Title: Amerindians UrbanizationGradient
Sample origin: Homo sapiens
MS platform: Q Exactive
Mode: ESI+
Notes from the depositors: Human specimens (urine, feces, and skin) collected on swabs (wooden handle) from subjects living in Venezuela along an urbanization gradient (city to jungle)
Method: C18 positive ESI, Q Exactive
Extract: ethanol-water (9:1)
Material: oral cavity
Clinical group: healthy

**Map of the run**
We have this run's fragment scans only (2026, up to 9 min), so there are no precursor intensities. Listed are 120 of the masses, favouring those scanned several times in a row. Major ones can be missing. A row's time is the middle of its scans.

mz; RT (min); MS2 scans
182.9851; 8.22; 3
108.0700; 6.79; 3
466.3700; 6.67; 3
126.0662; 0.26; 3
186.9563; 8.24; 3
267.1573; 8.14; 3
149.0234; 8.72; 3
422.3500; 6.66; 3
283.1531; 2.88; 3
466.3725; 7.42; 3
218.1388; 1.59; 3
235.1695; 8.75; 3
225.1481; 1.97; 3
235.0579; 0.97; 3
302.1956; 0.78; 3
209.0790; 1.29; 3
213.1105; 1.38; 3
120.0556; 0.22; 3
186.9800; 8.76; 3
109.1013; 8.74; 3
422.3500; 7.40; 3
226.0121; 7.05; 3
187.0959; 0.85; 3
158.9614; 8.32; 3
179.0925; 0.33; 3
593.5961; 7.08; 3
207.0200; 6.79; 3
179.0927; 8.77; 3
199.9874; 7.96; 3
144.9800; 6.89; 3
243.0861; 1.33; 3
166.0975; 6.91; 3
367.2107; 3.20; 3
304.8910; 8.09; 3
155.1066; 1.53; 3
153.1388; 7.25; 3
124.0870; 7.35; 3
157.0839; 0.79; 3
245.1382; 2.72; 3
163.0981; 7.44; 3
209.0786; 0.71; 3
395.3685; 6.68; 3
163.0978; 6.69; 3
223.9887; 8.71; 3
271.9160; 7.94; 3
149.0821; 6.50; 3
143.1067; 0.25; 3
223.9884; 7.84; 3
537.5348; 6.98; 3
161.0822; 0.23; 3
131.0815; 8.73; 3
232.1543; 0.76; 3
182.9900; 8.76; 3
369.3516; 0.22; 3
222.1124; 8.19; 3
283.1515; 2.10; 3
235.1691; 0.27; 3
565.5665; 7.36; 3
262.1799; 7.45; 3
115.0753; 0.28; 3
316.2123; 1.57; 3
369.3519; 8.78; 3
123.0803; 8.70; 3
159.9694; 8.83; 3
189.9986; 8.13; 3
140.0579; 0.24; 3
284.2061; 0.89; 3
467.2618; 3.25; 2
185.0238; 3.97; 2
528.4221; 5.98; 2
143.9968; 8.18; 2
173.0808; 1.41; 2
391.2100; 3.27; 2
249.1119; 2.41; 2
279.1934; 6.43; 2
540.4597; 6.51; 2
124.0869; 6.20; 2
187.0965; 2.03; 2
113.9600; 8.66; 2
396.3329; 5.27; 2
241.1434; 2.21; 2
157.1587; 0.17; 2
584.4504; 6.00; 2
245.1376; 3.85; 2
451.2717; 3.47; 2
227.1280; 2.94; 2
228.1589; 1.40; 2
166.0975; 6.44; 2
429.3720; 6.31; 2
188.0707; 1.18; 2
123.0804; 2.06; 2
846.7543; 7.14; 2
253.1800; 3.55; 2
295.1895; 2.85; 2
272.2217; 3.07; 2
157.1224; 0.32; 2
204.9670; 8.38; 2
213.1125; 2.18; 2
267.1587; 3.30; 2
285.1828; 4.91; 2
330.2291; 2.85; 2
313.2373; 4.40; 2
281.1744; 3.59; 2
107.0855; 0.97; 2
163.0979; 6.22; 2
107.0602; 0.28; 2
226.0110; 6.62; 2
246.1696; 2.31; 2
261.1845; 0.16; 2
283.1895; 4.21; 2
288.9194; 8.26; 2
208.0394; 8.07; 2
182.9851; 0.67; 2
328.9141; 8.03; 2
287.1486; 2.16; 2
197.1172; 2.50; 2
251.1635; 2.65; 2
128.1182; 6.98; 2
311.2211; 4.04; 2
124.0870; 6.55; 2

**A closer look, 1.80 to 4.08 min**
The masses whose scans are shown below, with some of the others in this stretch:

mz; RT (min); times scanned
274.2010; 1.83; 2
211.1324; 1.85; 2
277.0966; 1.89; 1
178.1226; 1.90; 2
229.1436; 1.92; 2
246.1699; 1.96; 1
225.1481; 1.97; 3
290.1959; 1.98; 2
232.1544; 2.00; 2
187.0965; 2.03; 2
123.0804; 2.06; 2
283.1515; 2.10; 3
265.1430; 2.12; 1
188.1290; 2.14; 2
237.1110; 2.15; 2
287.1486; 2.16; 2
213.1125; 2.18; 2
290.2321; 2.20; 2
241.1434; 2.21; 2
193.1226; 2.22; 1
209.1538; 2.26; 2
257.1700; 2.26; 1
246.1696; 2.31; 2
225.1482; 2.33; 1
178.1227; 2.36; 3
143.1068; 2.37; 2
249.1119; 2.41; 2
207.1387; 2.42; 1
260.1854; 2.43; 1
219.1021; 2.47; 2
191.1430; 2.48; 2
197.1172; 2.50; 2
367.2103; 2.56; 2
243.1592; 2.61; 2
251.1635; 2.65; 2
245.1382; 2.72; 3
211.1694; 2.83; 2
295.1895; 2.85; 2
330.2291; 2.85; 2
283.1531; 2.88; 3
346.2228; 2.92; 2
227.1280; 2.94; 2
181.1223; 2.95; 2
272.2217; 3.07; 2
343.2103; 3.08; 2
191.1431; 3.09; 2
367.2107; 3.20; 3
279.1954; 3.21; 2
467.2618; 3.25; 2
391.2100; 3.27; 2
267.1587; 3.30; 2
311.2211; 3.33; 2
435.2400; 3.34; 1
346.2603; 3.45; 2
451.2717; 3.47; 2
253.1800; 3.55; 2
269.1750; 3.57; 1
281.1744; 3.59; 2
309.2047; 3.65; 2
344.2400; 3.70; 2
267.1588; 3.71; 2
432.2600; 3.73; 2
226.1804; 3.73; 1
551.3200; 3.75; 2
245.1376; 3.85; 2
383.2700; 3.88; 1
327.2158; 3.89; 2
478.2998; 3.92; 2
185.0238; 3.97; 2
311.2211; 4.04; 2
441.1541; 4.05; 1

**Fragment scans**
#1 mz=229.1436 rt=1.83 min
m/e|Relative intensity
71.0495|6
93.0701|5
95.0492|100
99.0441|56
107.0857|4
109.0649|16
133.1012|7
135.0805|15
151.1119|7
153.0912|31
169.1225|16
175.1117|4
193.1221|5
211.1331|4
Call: C12H21O4+; most likely C12H20O4 as [M+H]+. No structure assigned. Confidence 0.96.
Annotated peaks:
71.0495 = C4H7O+ (loss of C8H14O3)
93.0701 = C7H9+ (loss of C5H12O4)
95.0492 = C6H7O+ (loss of C6H14O3)
99.0441 = C5H7O2+ (loss of C7H14O2)
107.0857 = C8H11+ (loss of C4H10O4)
109.0649 = C7H9O+ (loss of C5H12O3)
135.0805 = C9H11O+
151.1119 = C10H15O+ (loss of C2H6O3)
153.0912 = C9H13O2+ (loss of C3H8O2)
169.1225 = C10H17O2+ (loss of C2H4O2)
175.1117 = C12H15O+ (loss of 3 H2O)
193.1221 = C12H17O2+ (loss of 2 H2O)
211.1331 = C12H19O3+ (loss of H2O)

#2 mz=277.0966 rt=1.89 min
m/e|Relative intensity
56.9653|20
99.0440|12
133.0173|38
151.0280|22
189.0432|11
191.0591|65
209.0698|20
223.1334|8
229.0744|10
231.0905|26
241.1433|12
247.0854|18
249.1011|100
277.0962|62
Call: Candidate ion formulas, none certain: C9H17N4O4S+, score 0.70. The first would be C9H16N4O4S as [M+H]+. If C9H17N4O4S+: peaks explained: 249.1011 C8H17N4O3S+, 247.0854 C8H15N4O3S+, 231.0905 C8H15N4O2S+, 229.0744 C8H13N4O2S+, 209.0698 C5H13N4O3S+, 191.0591 C5H11N4O2S+, 99.0440 C5H7O2+. Neutral losses: CO to 249.1011, CH2O to 247.0854, CH2O2 to 231.0905.

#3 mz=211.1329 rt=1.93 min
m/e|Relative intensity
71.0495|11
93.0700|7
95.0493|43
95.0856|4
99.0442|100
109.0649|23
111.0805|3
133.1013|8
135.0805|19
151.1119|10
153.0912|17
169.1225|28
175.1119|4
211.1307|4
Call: The ion is C12H19O3+. Confidence 1.00.
Annotated peaks:
71.0495 = C4H7O+ (loss of C8H12O2)
93.0700 = C7H9+ (loss of C5H10O3)
95.0493 = C6H7O+ (loss of C6H12O2)
95.0856 = C7H11+ (loss of C5H8O3)
99.0442 = C5H7O2+ (loss of C7H12O)
109.0649 = C7H9O+ (loss of C5H10O2)
135.0805 = C9H11O+ (loss of C3H8O2)
151.1119 = C10H15O+ (loss of C2H4O2)
153.0912 = C9H13O2+ (loss of C3H6O)
169.1225 = C10H17O2+ (loss of C2H2O)
175.1119 = C12H15O+ (loss of 2 H2O)
211.1307 = C12H19O3+ (precursor)

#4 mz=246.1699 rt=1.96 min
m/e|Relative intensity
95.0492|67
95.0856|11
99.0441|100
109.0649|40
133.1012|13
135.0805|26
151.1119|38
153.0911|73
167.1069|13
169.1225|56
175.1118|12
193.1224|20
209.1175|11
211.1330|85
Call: Elutes with scan 1, and the two masses fit one molecule, C12H20O4, as [M+H]+ there and [M+NH4]+ here. That would make the ion C12H24NO4+.
Annotated peaks:
95.0492 = C6H7O+
95.0856 = C7H11+ (loss of C5H13NO4)
99.0441 = C5H7O2+ (loss of C7H17NO2)
109.0649 = C7H9O+
135.0805 = C9H11O+
151.1119 = C10H15O+
153.0911 = C9H13O2+
167.1069 = C10H15O2+
169.1225 = C10H17O2+ (loss of C2H7NO2)
175.1118 = C12H15O+
193.1224 = C12H17O2+ (loss of 2 H2O + NH3)
211.1330 = C12H19O3+ (loss of H2O + NH3)

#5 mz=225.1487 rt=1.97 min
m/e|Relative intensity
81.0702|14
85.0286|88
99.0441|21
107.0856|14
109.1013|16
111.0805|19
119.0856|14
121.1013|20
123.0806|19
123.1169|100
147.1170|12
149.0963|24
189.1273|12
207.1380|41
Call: The ion is C13H21O3+. Confidence 1.00.
Annotated peaks:
81.0702 = C6H9+ (loss of C7H12O3)
85.0286 = C4H5O2+ (loss of C9H16O)
99.0441 = C5H7O2+ (loss of C8H14O)
107.0856 = C8H11+ (loss of C5H10O3)
109.1013 = C8H13+ (loss of C5H8O3)
111.0805 = C7H11O+ (loss of C6H10O2)
119.0856 = C9H11+ (loss of C4H10O3)
123.1169 = C9H15+ (loss of C4H6O3)
147.1170 = C11H15+ (loss of C2H6O3)
149.0963 = C10H13O+ (loss of C3H8O2)
189.1273 = C13H17O+ (loss of 2 H2O)
207.1380 = C13H19O2+ (loss of H2O)

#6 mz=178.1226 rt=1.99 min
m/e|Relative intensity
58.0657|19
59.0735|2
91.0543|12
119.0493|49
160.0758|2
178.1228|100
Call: The ion is C11H16NO+. Confidence 1.00.
Annotated peaks:
58.0657 = C3H8N+ (loss of C8H8O)
91.0543 = C7H7+ (loss of C4H9NO)
119.0493 = C8H7O+ (loss of C3H9N)
178.1228 = C11H16NO+ (precursor)
Chance of each structure for C11H16NO [M]+:
16% (2-formylphenyl)methyl-trimethylazanium, C[N+](C)(C)Cc1ccccc1C=O
9% trimethyl(phenacyl)azanium, C[N+](C)(C)CC(=O)c1ccccc1
6% (3-formylphenyl)methyl-trimethylazanium, C[N+](C)(C)Cc1cccc(C=O)c1
69% something else

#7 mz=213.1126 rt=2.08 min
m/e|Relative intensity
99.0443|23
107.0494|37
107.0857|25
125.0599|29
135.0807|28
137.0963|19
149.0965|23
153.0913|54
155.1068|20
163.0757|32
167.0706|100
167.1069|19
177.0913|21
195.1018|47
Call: The ion is C11H17O4+. Confidence 1.00. Likely class: Phenols.
Annotated peaks:
99.0443 = C5H7O2+ (loss of C6H10O2)
107.0494 = C7H7O+ (loss of C4H10O3)
107.0857 = C8H11+ (loss of C3H6O4)
125.0599 = C7H9O2+ (loss of C4H8O2)
135.0807 = C9H11O+ (loss of C2H6O3)
137.0963 = C9H13O+ (loss of C2H4O3)
149.0965 = C10H13O+ (loss of CH2O2 + H2O)
153.0913 = C9H13O2+ (loss of C2H4O2)
155.1068 = C9H15O2+ (loss of C2H2O2)
163.0757 = C10H11O2+
167.0706 = C9H11O3+ (loss of C2H6O)
167.1069 = C10H15O2+ (loss of CH2O2)
177.0913 = C11H13O2+ (loss of 2 H2O)
195.1018 = C11H15O3+ (loss of H2O)

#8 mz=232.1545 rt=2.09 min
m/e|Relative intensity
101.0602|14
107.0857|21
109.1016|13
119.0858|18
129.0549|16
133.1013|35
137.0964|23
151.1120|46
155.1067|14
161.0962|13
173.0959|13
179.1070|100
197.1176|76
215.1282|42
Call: The ion is C11H22NO4+. Confidence 1.00.
Annotated peaks:
101.0602 = C5H9O2+ (loss of C6H13NO2)
107.0857 = C8H11+
109.1016 = C8H13+ (loss of C3H9NO4)
119.0858 = C9H11+
129.0549 = C6H9O3+ (loss of C5H13NO)
137.0964 = C9H13O+
151.1120 = C10H15O+
155.1067 = C9H15O2+ (loss of C2H7NO2)
161.0962 = C11H13O+
179.1070 = C11H15O2+ (loss of 2 H2O + NH3)
197.1176 = C11H17O3+ (loss of H2O + NH3)
215.1282 = C11H19O4+ (loss of NH3)

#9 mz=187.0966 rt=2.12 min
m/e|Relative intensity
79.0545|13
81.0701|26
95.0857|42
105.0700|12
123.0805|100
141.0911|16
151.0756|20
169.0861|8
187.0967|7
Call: The ion is C9H15O4+. Confidence 1.00.
Annotated peaks:
79.0545 = C6H7+ (loss of C3H8O4)
81.0701 = C6H9+ (loss of C3H6O4)
95.0857 = C7H11+ (loss of C2H4O4)
105.0700 = C8H9+
141.0911 = C8H13O2+ (loss of CH2O2)
151.0756 = C9H11O2+ (loss of 2 H2O)
169.0861 = C9H13O3+ (loss of H2O)
187.0967 = C9H15O4+ (precursor)

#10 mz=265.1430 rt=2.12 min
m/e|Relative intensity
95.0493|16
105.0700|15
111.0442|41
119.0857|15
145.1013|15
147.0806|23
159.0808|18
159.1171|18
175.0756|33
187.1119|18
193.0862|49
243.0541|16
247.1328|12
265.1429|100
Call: The ion is C15H21O4+. Confidence 1.00.
Annotated peaks:
95.0493 = C6H7O+ (loss of C9H14O3)
105.0700 = C8H9+ (loss of C7H12O4)
111.0442 = C6H7O2+ (loss of C9H14O2)
119.0857 = C9H11+ (loss of C6H10O4)
145.1013 = C11H13+ (loss of C4H8O4)
147.0806 = C10H11O+ (loss of C5H10O3)
159.0808 = C11H11O+ (loss of C4H10O3)
159.1171 = C12H15+ (loss of C3H6O4)
175.0756 = C11H11O2+ (loss of C4H10O2)
187.1119 = C13H15O+ (loss of C2H6O3)
193.0862 = C11H13O3+ (loss of C4H8O)
247.1328 = C15H19O3+ (loss of H2O)
265.1429 = C15H21O4+ (precursor)

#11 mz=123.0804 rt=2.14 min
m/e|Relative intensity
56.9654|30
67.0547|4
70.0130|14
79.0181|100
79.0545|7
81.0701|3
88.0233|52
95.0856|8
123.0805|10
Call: C8H11O+; most likely C8H10O as [M+H]+. No structure assigned. Confidence 0.98.
Annotated peaks:
67.0547 = C5H7+ (loss of C3H4O)
79.0181 = C5H3O+ (loss of C3H8)
79.0545 = C6H7+ (loss of C2H4O)
95.0856 = C7H11+ (loss of CO)

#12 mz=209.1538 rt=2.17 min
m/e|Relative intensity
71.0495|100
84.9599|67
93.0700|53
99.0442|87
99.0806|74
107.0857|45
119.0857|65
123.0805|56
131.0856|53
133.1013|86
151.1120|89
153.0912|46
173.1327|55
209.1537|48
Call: The ion is C13H21O2+. Confidence 1.00.
Annotated peaks:
71.0495 = C4H7O+ (loss of C9H14O)
93.0700 = C7H9+ (loss of C6H12O2)
99.0442 = C5H7O2+ (loss of C8H14)
99.0806 = C6H11O+ (loss of C7H10O)
107.0857 = C8H11+ (loss of C5H10O2)
119.0857 = C9H11+ (loss of C4H10O2)
131.0856 = C10H11+
151.1120 = C10H15O+ (loss of C3H6O)
153.0912 = C9H13O2+ (loss of C4H8)
173.1327 = C13H17+ (loss of 2 H2O)
209.1537 = C13H21O2+ (precursor)

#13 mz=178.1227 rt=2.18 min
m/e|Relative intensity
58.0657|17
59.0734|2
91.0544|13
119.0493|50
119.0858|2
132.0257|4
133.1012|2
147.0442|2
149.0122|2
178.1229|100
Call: The ion is C11H16NO+. Confidence 1.00.
Annotated peaks:
58.0657 = C3H8N+ (loss of C8H8O)
91.0544 = C7H7+ (loss of C4H9NO)
119.0493 = C8H7O+ (loss of C3H9N)
178.1229 = C11H16NO+ (precursor)
Chance of each structure for C11H16NO [M]+:
16% (2-formylphenyl)methyl-trimethylazanium, C[N+](C)(C)Cc1ccccc1C=O
9% trimethyl(phenacyl)azanium, C[N+](C)(C)CC(=O)c1ccccc1
6% (3-formylphenyl)methyl-trimethylazanium, C[N+](C)(C)Cc1cccc(C=O)c1
69% something else

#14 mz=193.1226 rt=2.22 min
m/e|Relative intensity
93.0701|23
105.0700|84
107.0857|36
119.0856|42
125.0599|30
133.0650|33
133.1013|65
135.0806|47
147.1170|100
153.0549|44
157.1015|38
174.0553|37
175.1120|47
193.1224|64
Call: The ion is C12H17O2+. Confidence 0.99.
Annotated peaks:
93.0701 = C7H9+ (loss of C5H8O2)
105.0700 = C8H9+ (loss of C4H8O2)
107.0857 = C8H11+ (loss of C4H6O2)
119.0856 = C9H11+ (loss of C3H6O2)
125.0599 = C7H9O2+ (loss of C5H8)
133.0650 = C9H9O+ (loss of C3H8O)
135.0806 = C9H11O+ (loss of C3H6O)
147.1170 = C11H15+ (loss of CH2O2)
157.1015 = C12H13+ (loss of 2 H2O)
175.1120 = C12H15O+ (loss of H2O)
193.1224 = C12H17O2+ (precursor)

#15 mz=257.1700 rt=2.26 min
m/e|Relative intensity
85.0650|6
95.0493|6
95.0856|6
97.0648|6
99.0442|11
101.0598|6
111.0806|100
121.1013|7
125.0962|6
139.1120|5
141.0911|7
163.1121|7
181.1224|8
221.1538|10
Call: Low-mass fragments fit 139.1120 C9H15O+, 95.0856 C7H11+, 85.0650 C5H9O+.

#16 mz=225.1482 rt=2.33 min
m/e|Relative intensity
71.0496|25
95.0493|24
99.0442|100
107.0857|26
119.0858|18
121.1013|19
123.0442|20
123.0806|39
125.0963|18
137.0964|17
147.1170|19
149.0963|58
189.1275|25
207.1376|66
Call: The ion is C13H21O3+. Confidence 1.00.
Annotated peaks:
71.0496 = C4H7O+ (loss of C9H14O2)
95.0493 = C6H7O+ (loss of C7H14O2)
99.0442 = C5H7O2+ (loss of C8H14O)
107.0857 = C8H11+ (loss of C5H10O3)
119.0858 = C9H11+ (loss of C4H10O3)
123.0442 = C7H7O2+ (loss of C6H14O)
137.0964 = C9H13O+ (loss of C4H8O2)
147.1170 = C11H15+ (loss of C2H6O3)
149.0963 = C10H13O+ (loss of C3H8O2)
189.1275 = C13H17O+ (loss of 2 H2O)
207.1376 = C13H19O2+ (loss of H2O)

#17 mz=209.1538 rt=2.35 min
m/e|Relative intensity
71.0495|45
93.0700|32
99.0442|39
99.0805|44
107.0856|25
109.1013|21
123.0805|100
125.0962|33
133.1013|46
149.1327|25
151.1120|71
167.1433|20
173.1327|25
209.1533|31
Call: The ion is C13H21O2+. Confidence 1.00.
Annotated peaks:
71.0495 = C4H7O+ (loss of C9H14O)
93.0700 = C7H9+ (loss of C6H12O2)
99.0442 = C5H7O2+ (loss of C8H14)
99.0805 = C6H11O+ (loss of C7H10O)
107.0856 = C8H11+ (loss of C5H10O2)
109.1013 = C8H13+ (loss of C5H8O2)
149.1327 = C11H17+ (loss of C2H4O2)
151.1120 = C10H15O+ (loss of C3H6O)
167.1433 = C11H19O+ (loss of C2H2O)
173.1327 = C13H17+ (loss of 2 H2O)
209.1533 = C13H21O2+ (precursor)

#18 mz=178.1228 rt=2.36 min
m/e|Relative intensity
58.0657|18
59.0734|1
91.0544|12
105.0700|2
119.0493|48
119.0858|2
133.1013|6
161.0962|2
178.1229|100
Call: The ion is C11H16NO+. Confidence 1.00.
Annotated peaks:
58.0657 = C3H8N+ (loss of C8H8O)
91.0544 = C7H7+ (loss of C4H9NO)
119.0493 = C8H7O+ (loss of C3H9N)
119.0858 = C9H11+ (loss of C2H5NO)
161.0962 = C11H13O+ (loss of NH3)
178.1229 = C11H16NO+ (precursor)
Chance of each structure for C11H16NO [M]+:
16% (2-formylphenyl)methyl-trimethylazanium, C[N+](C)(C)Cc1ccccc1C=O
9% trimethyl(phenacyl)azanium, C[N+](C)(C)CC(=O)c1ccccc1
6% (3-formylphenyl)methyl-trimethylazanium, C[N+](C)(C)Cc1cccc(C=O)c1
69% something else

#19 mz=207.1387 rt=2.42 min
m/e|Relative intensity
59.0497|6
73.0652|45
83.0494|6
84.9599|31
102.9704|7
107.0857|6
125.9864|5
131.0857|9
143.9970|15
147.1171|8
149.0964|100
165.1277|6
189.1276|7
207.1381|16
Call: The ion is C13H19O2+. Confidence 1.00.
Annotated peaks:
59.0497 = C3H7O+ (loss of C10H12O)
73.0652 = C4H9O+ (loss of C9H10O)
83.0494 = C5H7O+ (loss of C8H12O)
107.0857 = C8H11+ (loss of C5H8O2)
131.0857 = C10H11+ (loss of C3H8O2)
147.1171 = C11H15+ (loss of C2H4O2)
149.0964 = C10H13O+ (loss of C3H6O)
165.1277 = C11H17O+ (loss of C2H2O)
189.1276 = C13H17O+ (loss of H2O)
207.1381 = C13H19O2+ (precursor)

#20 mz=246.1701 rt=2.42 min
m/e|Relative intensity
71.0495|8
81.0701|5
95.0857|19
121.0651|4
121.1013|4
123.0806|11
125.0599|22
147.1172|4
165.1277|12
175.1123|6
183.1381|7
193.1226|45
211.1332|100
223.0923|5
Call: The ion is C12H24NO4+. Confidence 1.00.
Annotated peaks:
71.0495 = C4H7O+ (loss of C8H17NO3)
81.0701 = C6H9+ (loss of C6H15NO4)
95.0857 = C7H11+ (loss of C5H13NO4)
121.0651 = C8H9O+
125.0599 = C7H9O2+
165.1277 = C11H17O+
175.1123 = C12H15O+
183.1381 = C11H19O2+ (loss of CH5NO2)
193.1226 = C12H17O2+ (loss of 2 H2O + NH3)
211.1332 = C12H19O3+ (loss of H2O + NH3)

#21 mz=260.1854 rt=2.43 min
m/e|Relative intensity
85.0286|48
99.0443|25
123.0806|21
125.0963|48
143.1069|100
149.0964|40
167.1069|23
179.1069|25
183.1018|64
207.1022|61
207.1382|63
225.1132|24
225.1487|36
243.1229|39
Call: C13H26NO4+; most likely C13H22O4 as [M+NH4]+. No structure assigned. Confidence 0.90.
Annotated peaks:
85.0286 = C4H5O2+ (loss of C9H21NO2)
99.0443 = C5H7O2+ (loss of C8H19NO2)
143.1069 = C8H15O2+ (loss of C5H11NO2)
149.0964 = C10H13O+
167.1069 = C10H15O2+
179.1069 = C11H15O2+
183.1018 = C10H15O3+
207.1382 = C13H19O2+ (loss of 2 H2O + NH3)
225.1487 = C13H21O3+ (loss of H2O + NH3)

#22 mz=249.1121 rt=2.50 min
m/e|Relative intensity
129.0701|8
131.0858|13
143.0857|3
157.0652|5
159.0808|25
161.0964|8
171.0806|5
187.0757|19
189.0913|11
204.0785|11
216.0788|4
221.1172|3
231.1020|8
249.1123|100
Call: The ion is C14H17O4+. Confidence 1.00.
Annotated peaks:
129.0701 = C10H9+ (loss of C4H8O4)
131.0858 = C10H11+ (loss of C4H6O4)
143.0857 = C11H11+ (loss of C3H6O4)
157.0652 = C11H9O+ (loss of C3H8O3)
159.0808 = C11H11O+ (loss of C3H6O3)
161.0964 = C11H13O+ (loss of C3H4O3)
171.0806 = C12H11O+ (loss of C2H6O3)
187.0757 = C12H11O2+ (loss of C2H6O2)
189.0913 = C12H13O2+ (loss of C2H4O2)
204.0785 = C12H12O3+•
216.0788 = C13H12O3+•
221.1172 = C13H17O3+ (loss of CO)
231.1020 = C14H15O3+ (loss of H2O)
249.1123 = C14H17O4+ (precursor)

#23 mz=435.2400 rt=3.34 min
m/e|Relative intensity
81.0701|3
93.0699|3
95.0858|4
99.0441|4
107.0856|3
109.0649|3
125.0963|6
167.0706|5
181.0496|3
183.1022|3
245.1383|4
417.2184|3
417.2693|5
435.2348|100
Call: Low-mass fragments fit 107.0856 C8H11+, 95.0858 C7H11+, 93.0699 C7H9+, 81.0701 C6H9+.

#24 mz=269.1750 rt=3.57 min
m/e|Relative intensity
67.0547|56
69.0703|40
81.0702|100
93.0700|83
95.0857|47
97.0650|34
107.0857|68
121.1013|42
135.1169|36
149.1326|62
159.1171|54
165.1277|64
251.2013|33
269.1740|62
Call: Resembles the [M+H-H2O]+ spectrum of FA 18:2;O3 (m/z 311.2217); the precursor differs by -C3H6. Ion formula C15H25O4+. The link is tentative.
Annotated peaks:
67.0547 = C5H7+
69.0703 = C5H9+
81.0702 = C6H9+ (loss of C9H16O4)
93.0700 = C7H9+ (loss of C8H16O4)
95.0857 = C7H11+ (loss of C8H14O4)
97.0650 = C6H9O+ (loss of C9H16O3)
107.0857 = C8H11+ (loss of C7H14O4)
135.1169 = C10H15+ (loss of C5H10O4)
149.1326 = C11H17+ (loss of C4H8O4)
159.1171 = C12H15+
165.1277 = C11H17O+ (loss of C4H8O3)
269.1740 = C15H25O4+ (precursor)

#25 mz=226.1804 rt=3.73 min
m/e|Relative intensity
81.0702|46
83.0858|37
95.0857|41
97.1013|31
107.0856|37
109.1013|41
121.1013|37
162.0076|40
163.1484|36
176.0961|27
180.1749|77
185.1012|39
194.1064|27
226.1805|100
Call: The ion is C13H24NO2+. Confidence 0.99.
Annotated peaks:
81.0702 = C6H9+ (loss of C7H15NO2)
83.0858 = C6H11+ (loss of C7H13NO2)
95.0857 = C7H11+ (loss of C6H13NO2)
97.1013 = C7H13+ (loss of C6H11NO2)
107.0856 = C8H11+ (loss of C5H13NO2)
109.1013 = C8H13+ (loss of C5H11NO2)
163.1484 = C12H19+ (loss of CH5NO2)
180.1749 = C12H22N+ (loss of CH2O2)
226.1805 = C13H24NO2+ (precursor)

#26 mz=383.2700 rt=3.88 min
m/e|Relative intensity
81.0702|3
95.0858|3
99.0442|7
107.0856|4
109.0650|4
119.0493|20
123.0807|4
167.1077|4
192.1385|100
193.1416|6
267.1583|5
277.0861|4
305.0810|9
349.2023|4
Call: The ion is C24H35N2O2+. Confidence 0.95.
Annotated peaks:
99.0442 = C5H7O2+
107.0856 = C8H11+
119.0493 = C8H7O+
192.1385 = C12H18NO+ (loss of C12H17NO)

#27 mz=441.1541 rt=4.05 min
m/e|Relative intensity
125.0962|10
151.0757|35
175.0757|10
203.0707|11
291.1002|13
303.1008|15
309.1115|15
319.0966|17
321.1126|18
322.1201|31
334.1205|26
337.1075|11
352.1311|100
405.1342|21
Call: Tentative composition C24H25O8+. Confidence 0.56.
Annotated peaks:
151.0757 = C9H11O2+
175.0757 = C11H11O2+
203.0707 = C12H11O3+
291.1002 = C19H15O3+ (loss of C5H10O5)
303.1008 = C20H15O3+ (loss of C4H10O5)
309.1115 = C19H17O4+ (loss of C5H8O4)
319.0966 = C20H15O4+ (loss of C4H10O4)
321.1126 = C20H17O4+ (loss of C4H8O4)
322.1201 = C20H18O4+•
334.1205 = C21H18O4+•
337.1075 = C20H17O5+ (loss of C4H8O3)
352.1311 = C21H20O5+•
405.1342 = C24H21O6+ (loss of 2 H2O)

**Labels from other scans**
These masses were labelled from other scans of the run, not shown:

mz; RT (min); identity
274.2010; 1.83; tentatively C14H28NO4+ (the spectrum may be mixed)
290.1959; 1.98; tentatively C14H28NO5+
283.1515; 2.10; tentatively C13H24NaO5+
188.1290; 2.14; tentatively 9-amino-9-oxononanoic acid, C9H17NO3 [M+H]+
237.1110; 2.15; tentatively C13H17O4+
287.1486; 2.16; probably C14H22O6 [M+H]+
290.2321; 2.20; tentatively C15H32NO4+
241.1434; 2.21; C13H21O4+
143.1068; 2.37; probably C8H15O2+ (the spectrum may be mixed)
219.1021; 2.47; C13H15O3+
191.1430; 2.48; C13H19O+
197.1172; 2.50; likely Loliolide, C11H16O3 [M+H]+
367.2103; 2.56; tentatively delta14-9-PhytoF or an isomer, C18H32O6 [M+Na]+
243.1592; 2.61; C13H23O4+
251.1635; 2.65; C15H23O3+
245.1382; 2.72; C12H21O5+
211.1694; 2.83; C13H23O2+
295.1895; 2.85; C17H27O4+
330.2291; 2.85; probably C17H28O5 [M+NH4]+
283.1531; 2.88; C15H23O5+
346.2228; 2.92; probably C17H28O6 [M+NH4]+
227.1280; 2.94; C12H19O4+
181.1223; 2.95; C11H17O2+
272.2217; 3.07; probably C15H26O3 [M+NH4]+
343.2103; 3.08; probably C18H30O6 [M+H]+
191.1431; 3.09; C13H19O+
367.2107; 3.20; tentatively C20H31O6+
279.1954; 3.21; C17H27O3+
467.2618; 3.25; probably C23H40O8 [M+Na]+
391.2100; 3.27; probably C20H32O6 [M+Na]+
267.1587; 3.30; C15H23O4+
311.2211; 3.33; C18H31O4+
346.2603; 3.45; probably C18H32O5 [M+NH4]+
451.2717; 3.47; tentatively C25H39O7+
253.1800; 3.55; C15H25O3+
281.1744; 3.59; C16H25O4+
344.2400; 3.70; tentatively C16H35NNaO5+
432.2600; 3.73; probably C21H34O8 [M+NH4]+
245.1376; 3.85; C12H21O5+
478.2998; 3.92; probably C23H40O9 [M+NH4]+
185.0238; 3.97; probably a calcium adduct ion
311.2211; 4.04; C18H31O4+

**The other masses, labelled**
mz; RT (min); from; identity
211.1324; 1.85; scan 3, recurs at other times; C12H19O3+ (perhaps background, or a peak's tail)
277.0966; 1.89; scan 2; no label
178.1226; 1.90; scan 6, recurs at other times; C11H16NO+ (perhaps background, or a peak's tail)
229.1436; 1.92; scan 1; probably C12H20O4 [M+H]+
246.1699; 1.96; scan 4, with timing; probably [M+NH4]+ of the molecule that gives 229.1436 (C12H20O4)
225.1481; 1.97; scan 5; C13H21O3+
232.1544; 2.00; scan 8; C11H22NO4+
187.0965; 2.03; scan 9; C9H15O4+
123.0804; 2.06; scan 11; probably C8H10O [M+H]+
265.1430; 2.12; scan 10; C15H21O4+
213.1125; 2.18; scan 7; C11H17O4+
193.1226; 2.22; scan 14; C12H17O2+
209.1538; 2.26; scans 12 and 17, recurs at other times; C13H21O2+ (perhaps background, or a peak's tail)
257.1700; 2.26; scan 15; no label
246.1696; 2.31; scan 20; C12H24NO4+
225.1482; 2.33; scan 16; C13H21O3+
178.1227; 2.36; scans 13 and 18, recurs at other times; C11H16NO+ (perhaps background, or a peak's tail)
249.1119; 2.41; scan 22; C14H17O4+
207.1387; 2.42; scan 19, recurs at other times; C13H19O2+ (perhaps background, or a peak's tail)
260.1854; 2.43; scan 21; probably C13H22O4 [M+NH4]+
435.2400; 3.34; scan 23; no label
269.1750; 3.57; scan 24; C15H25O4+
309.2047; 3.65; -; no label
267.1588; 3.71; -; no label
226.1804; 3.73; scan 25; C13H24NO2+
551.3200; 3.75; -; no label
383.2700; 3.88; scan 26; C24H35N2O2+
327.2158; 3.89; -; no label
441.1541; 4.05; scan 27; tentatively C24H25O8+

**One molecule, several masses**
- At 1.92 min, 2 masses probably come from one molecule, C12H20O4: 229.1436 [M+H]+ and 246.1699 [M+NH4]+.